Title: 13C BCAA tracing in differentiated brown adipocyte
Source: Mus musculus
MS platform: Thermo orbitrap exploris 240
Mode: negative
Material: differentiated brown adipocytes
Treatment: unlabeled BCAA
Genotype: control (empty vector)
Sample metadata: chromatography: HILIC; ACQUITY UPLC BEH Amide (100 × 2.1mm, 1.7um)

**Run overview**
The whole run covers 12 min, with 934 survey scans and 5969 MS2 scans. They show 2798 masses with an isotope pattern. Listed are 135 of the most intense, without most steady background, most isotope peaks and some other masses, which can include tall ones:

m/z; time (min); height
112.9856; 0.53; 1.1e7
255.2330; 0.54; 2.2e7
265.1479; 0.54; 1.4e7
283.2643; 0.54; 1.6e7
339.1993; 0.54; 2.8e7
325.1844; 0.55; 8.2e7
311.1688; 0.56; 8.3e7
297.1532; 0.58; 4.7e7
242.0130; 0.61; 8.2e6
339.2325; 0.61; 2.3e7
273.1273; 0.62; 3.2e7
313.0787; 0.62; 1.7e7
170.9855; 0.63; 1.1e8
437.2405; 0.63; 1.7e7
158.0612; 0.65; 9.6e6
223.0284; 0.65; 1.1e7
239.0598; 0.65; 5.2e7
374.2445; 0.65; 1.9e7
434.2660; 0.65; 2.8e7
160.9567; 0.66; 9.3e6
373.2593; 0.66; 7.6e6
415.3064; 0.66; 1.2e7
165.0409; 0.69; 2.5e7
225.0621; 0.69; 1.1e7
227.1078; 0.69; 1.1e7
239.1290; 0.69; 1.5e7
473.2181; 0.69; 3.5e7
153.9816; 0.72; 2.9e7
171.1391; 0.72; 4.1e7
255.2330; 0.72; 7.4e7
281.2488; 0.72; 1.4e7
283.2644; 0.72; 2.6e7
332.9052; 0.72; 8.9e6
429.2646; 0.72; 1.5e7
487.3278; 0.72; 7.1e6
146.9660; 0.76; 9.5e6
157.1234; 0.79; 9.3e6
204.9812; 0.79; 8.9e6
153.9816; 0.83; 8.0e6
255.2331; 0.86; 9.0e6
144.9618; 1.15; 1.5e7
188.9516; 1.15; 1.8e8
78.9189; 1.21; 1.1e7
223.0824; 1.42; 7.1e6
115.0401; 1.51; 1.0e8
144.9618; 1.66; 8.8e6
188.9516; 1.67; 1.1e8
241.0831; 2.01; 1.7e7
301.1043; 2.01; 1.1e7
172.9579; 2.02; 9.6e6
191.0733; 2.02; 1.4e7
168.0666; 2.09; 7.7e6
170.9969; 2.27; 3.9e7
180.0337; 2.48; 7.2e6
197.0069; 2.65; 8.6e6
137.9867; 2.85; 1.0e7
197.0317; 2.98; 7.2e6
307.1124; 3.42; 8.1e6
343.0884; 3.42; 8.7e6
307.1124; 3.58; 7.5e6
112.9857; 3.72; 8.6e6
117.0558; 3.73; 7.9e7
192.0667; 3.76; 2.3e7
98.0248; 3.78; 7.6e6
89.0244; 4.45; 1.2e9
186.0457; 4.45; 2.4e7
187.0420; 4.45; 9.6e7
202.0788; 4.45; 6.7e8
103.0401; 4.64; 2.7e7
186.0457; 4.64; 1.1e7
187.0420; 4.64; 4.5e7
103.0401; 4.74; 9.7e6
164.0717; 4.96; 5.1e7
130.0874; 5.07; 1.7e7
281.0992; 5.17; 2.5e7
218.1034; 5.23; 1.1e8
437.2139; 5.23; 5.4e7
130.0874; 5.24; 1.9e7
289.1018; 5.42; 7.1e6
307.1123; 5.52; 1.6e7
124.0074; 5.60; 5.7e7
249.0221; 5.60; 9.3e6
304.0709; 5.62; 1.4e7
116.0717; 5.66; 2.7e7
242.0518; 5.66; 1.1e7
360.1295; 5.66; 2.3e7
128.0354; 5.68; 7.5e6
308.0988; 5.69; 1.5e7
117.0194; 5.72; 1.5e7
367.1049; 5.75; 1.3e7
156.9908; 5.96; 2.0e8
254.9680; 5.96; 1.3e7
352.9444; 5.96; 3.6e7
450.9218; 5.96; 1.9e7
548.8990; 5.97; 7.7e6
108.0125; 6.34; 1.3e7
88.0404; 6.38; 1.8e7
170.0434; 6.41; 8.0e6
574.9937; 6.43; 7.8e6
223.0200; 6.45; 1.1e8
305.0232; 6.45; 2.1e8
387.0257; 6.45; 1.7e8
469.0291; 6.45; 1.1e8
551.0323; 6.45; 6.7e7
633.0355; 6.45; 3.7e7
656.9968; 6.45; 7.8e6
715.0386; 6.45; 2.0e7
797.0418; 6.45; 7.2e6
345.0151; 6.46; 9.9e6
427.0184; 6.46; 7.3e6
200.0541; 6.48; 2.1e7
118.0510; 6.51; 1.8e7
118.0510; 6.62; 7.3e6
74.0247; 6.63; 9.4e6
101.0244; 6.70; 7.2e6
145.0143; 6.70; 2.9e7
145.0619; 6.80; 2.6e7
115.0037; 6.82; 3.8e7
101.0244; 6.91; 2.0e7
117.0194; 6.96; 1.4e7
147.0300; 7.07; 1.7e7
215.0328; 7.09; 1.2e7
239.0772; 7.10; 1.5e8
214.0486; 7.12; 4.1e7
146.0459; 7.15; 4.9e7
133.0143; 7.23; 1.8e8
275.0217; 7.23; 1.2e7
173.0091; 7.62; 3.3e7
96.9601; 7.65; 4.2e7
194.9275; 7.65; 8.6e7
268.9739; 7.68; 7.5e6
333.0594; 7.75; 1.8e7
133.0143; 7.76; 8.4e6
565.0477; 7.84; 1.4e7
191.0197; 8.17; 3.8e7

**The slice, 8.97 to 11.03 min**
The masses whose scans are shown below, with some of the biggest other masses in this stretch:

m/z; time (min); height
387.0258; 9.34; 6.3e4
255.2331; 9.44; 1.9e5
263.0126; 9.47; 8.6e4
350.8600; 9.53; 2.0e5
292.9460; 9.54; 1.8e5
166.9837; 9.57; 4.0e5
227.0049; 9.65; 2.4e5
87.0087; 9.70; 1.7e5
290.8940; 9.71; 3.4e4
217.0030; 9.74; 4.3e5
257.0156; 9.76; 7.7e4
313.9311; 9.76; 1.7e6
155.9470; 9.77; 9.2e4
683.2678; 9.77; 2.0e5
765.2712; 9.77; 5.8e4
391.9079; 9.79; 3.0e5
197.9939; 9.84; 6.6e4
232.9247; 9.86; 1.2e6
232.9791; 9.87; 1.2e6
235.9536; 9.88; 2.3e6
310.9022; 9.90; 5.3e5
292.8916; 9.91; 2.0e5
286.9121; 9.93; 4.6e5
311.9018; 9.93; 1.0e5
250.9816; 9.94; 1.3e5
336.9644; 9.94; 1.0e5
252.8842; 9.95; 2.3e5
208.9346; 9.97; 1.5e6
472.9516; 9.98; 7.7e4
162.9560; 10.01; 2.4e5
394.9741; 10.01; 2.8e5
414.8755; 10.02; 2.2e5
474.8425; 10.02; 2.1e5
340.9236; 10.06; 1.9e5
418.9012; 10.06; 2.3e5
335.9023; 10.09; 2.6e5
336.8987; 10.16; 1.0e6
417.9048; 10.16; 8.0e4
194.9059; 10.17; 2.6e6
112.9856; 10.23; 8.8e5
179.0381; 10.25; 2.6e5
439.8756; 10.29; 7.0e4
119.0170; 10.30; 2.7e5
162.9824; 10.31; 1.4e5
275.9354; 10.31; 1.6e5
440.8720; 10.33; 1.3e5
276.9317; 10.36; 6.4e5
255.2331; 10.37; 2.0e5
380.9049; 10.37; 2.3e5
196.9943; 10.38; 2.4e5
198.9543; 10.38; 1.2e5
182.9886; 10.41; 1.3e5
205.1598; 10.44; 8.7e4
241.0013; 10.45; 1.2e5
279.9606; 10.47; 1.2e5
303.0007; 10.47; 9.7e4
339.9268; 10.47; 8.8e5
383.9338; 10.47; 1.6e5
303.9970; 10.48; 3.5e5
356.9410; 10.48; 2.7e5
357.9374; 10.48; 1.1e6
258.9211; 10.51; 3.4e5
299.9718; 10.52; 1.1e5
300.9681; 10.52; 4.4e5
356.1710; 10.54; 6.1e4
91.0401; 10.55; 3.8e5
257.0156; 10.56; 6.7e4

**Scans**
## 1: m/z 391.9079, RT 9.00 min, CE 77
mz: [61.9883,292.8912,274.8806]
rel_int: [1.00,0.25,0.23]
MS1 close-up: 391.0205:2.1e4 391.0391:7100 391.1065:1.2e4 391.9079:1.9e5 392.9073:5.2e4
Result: Likely inorganic or metal-containing ion. Estimated probability 0.80.

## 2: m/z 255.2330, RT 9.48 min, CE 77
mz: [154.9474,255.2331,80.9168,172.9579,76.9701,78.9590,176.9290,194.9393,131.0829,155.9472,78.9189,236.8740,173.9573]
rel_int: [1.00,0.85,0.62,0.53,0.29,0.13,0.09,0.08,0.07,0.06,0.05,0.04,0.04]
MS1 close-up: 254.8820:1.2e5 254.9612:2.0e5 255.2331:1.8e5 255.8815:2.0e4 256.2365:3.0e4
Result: Ion formula C16H31O2-; adduct and structure open. Some main peaks are unassigned, so the spectrum may be mixed. The spectrum may be mixed.

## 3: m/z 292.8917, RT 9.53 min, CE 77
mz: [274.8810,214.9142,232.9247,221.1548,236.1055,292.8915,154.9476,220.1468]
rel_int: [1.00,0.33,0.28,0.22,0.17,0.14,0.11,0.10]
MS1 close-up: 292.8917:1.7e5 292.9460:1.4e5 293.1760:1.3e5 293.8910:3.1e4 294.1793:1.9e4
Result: Likely inorganic or metal-containing ion. Estimated probability 0.80. The spectrum may be mixed.

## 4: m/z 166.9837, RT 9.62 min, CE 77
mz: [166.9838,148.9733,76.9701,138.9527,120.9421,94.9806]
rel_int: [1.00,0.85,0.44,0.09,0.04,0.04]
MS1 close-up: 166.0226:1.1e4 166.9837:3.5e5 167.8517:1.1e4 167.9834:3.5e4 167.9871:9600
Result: Likely inorganic or metal-containing ion. Estimated probability 0.80.

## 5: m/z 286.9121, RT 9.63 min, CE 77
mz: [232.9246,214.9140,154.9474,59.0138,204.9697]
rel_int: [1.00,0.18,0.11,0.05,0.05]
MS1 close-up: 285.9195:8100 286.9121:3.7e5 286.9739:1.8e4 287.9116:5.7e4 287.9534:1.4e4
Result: Likely inorganic or metal-containing ion. A better scan would help confirm this. Estimated probability 0.78.

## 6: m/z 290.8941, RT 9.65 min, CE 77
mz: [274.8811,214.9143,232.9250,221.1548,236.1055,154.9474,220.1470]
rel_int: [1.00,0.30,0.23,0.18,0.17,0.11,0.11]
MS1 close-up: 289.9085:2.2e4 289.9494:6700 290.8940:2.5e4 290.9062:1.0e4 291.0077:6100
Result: Likely inorganic or metal-containing ion. Estimated probability 0.80.

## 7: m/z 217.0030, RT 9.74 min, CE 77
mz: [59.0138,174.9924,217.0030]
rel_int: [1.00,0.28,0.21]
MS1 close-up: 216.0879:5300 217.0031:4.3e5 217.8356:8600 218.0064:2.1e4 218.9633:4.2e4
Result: Losses from the precursor: C2H2O to 174.9924. By mass alone: 59.0138 C2H3O2-. Candidate ion formulas, none certain: C4H11O6P2-, score 0.17.

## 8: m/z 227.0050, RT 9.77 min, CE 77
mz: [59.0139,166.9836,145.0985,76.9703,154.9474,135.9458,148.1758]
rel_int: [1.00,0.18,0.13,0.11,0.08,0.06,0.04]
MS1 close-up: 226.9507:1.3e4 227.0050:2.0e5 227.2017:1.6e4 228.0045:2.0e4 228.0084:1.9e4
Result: Losses from the precursor: C2H4O2 to 166.9836. Candidate ion formulas, none certain: C6H11O5S2-, score 0.16.

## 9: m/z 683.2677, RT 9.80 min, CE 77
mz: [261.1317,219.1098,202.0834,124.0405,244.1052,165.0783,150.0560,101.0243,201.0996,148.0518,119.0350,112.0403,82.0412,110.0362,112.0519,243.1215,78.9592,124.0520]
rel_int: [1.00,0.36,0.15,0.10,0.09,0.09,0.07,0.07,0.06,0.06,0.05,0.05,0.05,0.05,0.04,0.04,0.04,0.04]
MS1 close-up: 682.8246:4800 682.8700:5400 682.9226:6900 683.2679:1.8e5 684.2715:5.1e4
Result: By mass alone: 124.0405 C6H6NO2-, 119.0350 C4H7O4-, 101.0243 C4H5O3-.

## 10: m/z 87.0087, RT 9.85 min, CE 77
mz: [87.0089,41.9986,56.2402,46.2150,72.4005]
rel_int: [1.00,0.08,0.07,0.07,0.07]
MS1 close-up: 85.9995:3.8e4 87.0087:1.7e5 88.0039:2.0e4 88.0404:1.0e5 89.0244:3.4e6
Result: Ion formula C3H3O3-; adduct and structure open. A better scan would help confirm this.

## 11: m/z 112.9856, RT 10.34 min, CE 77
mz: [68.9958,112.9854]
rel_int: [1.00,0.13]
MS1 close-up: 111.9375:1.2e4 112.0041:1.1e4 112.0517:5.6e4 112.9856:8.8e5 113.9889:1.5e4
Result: Likely Trifluoroacetic acid, O=C(O)C(F)(F)F (C2HF3O2, [M-H]-). Estimated probability 0.82. Class: Carboxylic acids and derivatives.
Ranked candidates for C2HF3O2 [M-H]-:
  0.82 Trifluoroacetic acid, O=C(O)C(F)(F)F
  0.18 none of these
Assigned peaks:
  112.9854 C2F3O2- (precursor)
  68.9958 CF3- (loss of CO2)

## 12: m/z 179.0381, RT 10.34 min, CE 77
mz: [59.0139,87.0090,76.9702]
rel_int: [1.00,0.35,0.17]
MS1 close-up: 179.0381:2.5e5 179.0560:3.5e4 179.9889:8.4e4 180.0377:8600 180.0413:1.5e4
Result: Best ion formula, uncertain: C6H11O4S-. Estimated probability 0.52.
Assigned peaks:
  87.0090 C3H3O3- (loss of C3H8OS)
  76.9702 CHO2S- (loss of C5H10O2)
  59.0139 C2H3O2- (loss of C4H8O2S)

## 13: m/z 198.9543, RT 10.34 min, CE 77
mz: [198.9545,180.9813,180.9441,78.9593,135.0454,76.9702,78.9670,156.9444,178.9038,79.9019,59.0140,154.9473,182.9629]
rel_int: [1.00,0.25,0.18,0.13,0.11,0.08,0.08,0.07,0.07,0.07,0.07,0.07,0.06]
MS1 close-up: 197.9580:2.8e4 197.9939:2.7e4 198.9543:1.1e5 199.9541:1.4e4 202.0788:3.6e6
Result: Likely inorganic or metal-containing ion. Estimated probability 0.80.

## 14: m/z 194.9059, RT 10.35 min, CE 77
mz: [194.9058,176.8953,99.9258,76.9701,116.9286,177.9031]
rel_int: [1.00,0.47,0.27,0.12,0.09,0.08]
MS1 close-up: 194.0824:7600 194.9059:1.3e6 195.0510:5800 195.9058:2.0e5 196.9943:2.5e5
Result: Likely inorganic or metal-containing ion. Estimated probability 0.80.

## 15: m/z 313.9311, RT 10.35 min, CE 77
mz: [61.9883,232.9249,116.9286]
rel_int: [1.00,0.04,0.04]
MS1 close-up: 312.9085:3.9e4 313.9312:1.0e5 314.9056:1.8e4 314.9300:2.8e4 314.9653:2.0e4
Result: Likely inorganic or metal-containing ion. A better scan would help confirm this. Estimated probability 0.78.

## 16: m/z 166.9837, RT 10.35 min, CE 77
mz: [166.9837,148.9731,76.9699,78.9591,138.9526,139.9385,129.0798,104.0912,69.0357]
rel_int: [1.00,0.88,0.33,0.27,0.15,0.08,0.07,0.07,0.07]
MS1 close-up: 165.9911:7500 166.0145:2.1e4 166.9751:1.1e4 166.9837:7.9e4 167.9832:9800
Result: Likely inorganic or metal-containing ion. Estimated probability 0.80.

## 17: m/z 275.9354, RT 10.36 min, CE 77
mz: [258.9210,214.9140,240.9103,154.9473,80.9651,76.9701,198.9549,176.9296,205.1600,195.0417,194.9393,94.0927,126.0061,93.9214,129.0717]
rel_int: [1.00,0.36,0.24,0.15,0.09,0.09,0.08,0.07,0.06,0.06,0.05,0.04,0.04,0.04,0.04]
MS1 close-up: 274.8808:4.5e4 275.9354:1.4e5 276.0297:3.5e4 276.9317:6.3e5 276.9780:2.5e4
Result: Likely inorganic or metal-containing ion. Estimated probability 0.80.

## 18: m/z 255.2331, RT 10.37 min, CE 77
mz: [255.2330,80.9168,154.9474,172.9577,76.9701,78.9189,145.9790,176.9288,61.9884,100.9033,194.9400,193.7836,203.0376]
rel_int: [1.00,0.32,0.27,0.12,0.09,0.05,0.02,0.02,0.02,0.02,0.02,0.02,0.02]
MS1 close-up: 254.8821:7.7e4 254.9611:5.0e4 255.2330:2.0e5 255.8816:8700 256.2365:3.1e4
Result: Ion formula C16H31O2-; adduct and structure open.

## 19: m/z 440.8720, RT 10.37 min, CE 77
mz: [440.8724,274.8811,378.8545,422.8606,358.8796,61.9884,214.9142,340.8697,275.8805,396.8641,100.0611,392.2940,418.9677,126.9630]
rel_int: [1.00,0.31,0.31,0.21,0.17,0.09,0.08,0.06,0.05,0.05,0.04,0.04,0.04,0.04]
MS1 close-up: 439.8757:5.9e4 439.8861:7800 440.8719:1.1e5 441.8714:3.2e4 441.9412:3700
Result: Likely inorganic or metal-containing ion. Estimated probability 0.80.

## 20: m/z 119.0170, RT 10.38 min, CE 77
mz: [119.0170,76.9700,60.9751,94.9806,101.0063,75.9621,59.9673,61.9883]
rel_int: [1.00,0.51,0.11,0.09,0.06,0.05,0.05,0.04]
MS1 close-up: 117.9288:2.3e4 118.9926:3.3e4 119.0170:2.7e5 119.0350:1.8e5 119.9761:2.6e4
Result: Best ion formula, uncertain: C4H7O2S-. Estimated probability 0.51. Class: Sulfonyls.
Assigned peaks:
  119.0170 C4H7O2S- (precursor)
  101.0063 C4H5OS- (loss of H2O)
  76.9700 CHO2S- (loss of C3H6)
  60.9751 CHOS- (loss of C3H6O)

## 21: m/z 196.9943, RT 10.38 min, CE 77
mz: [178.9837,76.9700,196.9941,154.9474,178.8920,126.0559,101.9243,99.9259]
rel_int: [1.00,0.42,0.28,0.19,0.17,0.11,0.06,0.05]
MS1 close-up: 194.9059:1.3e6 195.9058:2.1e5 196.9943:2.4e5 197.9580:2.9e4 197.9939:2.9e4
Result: Likely inorganic or metal-containing ion. Estimated probability 0.80.

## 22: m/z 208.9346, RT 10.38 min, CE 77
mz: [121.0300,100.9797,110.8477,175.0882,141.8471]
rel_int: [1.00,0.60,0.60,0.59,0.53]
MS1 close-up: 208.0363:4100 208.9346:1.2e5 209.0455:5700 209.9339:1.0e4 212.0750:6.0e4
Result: Likely inorganic or metal-containing ion. A better scan would help confirm this. Estimated probability 0.78.

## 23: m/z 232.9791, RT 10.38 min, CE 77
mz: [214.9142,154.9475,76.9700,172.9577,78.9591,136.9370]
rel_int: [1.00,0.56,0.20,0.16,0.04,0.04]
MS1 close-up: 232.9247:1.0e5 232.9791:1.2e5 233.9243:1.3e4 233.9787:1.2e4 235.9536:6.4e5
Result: Likely inorganic or metal-containing ion. Estimated probability 0.80.

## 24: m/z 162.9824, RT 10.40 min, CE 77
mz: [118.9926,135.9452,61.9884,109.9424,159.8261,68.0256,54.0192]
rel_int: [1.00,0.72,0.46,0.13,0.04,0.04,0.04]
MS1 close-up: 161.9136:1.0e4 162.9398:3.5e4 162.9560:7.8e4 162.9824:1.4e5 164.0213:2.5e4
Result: Best ion formula, uncertain: C3F5O2-. Some main peaks are unassigned, so the spectrum may be mixed. The spectrum may be mixed.

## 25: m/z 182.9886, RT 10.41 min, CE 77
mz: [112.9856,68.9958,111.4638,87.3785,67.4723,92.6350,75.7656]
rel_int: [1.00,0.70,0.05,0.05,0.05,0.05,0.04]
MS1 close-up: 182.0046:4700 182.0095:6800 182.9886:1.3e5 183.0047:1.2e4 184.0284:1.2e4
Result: Ion formula C3HF6O2-; adduct and structure open. Estimated probability 0.99. Class: Organooxygen compounds.
Assigned peaks:
  112.9856 C2F3O2- (loss of CHF3)
  68.9958 CF3- (loss of C2HF3O2)

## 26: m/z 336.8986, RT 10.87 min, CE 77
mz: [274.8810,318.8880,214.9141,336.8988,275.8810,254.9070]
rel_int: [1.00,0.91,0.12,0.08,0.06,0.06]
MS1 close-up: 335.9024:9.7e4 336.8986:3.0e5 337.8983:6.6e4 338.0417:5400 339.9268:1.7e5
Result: Likely inorganic or metal-containing ion. Estimated probability 0.80.

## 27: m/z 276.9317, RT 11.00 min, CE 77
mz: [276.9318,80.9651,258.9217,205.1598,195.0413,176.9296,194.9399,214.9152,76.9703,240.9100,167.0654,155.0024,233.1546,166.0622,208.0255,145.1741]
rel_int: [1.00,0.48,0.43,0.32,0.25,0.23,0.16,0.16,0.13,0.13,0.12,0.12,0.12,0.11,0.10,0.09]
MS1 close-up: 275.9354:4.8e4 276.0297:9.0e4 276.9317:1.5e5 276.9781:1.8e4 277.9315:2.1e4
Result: Likely inorganic or metal-containing ion. Estimated probability 0.80.

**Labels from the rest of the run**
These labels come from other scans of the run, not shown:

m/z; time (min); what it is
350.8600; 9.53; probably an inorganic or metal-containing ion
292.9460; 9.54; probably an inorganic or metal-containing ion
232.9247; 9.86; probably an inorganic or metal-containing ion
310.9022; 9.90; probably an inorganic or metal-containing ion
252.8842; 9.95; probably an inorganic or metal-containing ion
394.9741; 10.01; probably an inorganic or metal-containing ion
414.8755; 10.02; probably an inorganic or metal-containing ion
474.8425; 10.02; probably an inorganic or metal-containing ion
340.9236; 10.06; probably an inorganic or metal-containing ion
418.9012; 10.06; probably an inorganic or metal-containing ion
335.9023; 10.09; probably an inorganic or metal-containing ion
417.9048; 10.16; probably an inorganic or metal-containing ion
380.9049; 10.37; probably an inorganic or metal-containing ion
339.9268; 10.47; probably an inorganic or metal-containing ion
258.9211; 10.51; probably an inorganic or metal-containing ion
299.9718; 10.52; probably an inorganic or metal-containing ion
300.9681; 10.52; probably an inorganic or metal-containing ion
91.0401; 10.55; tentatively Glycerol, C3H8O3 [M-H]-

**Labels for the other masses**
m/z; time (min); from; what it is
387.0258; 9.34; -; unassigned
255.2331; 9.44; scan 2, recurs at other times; probably C16H31O2- (the spectrum may be mixed) (perhaps background, or a peak's tail)
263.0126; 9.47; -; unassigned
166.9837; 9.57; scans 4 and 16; probably an inorganic or metal-containing ion
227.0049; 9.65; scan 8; unassigned
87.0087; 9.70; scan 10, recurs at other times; probably C3H3O3- (perhaps background, or a peak's tail)
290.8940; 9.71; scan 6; probably an inorganic or metal-containing ion
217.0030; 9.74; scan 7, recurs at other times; unassigned (perhaps background, or a peak's tail)
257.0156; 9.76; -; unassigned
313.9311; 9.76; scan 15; probably an inorganic or metal-containing ion
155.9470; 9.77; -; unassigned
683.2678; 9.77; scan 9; unassigned
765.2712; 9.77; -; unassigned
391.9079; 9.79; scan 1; probably an inorganic or metal-containing ion
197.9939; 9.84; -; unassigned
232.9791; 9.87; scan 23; probably an inorganic or metal-containing ion
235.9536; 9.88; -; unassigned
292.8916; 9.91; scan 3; probably an inorganic or metal-containing ion
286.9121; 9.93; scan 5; probably an inorganic or metal-containing ion
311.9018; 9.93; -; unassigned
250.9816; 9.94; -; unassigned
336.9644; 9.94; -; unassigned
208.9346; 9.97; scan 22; probably an inorganic or metal-containing ion
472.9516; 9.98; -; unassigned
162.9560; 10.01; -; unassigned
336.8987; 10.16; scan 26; probably an inorganic or metal-containing ion
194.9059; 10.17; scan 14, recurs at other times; probably an inorganic or metal-containing ion (perhaps background, or a peak's tail)
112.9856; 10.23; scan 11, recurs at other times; likely Trifluoroacetic acid, C2HF3O2 [M-H]-, usually a lab contaminant (perhaps background, or a peak's tail)
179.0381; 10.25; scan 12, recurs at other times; tentatively C6H11O4S- (perhaps background, or a peak's tail)
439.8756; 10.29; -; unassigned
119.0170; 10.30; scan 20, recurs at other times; tentatively C4H7O2S- (perhaps background, or a peak's tail)
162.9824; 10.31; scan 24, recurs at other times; tentatively C3F5O2- (the spectrum may be mixed) (perhaps background, or a peak's tail)
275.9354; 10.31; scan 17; probably an inorganic or metal-containing ion
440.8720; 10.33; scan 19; probably an inorganic or metal-containing ion
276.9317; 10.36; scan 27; probably an inorganic or metal-containing ion
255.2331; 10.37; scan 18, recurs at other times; probably C16H31O2- (perhaps background, or a peak's tail)
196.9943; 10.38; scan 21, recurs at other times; probably an inorganic or metal-containing ion (perhaps background, or a peak's tail)
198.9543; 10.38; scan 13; probably an inorganic or metal-containing ion
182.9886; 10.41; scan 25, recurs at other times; C3HF6O2- (perhaps background, or a peak's tail)
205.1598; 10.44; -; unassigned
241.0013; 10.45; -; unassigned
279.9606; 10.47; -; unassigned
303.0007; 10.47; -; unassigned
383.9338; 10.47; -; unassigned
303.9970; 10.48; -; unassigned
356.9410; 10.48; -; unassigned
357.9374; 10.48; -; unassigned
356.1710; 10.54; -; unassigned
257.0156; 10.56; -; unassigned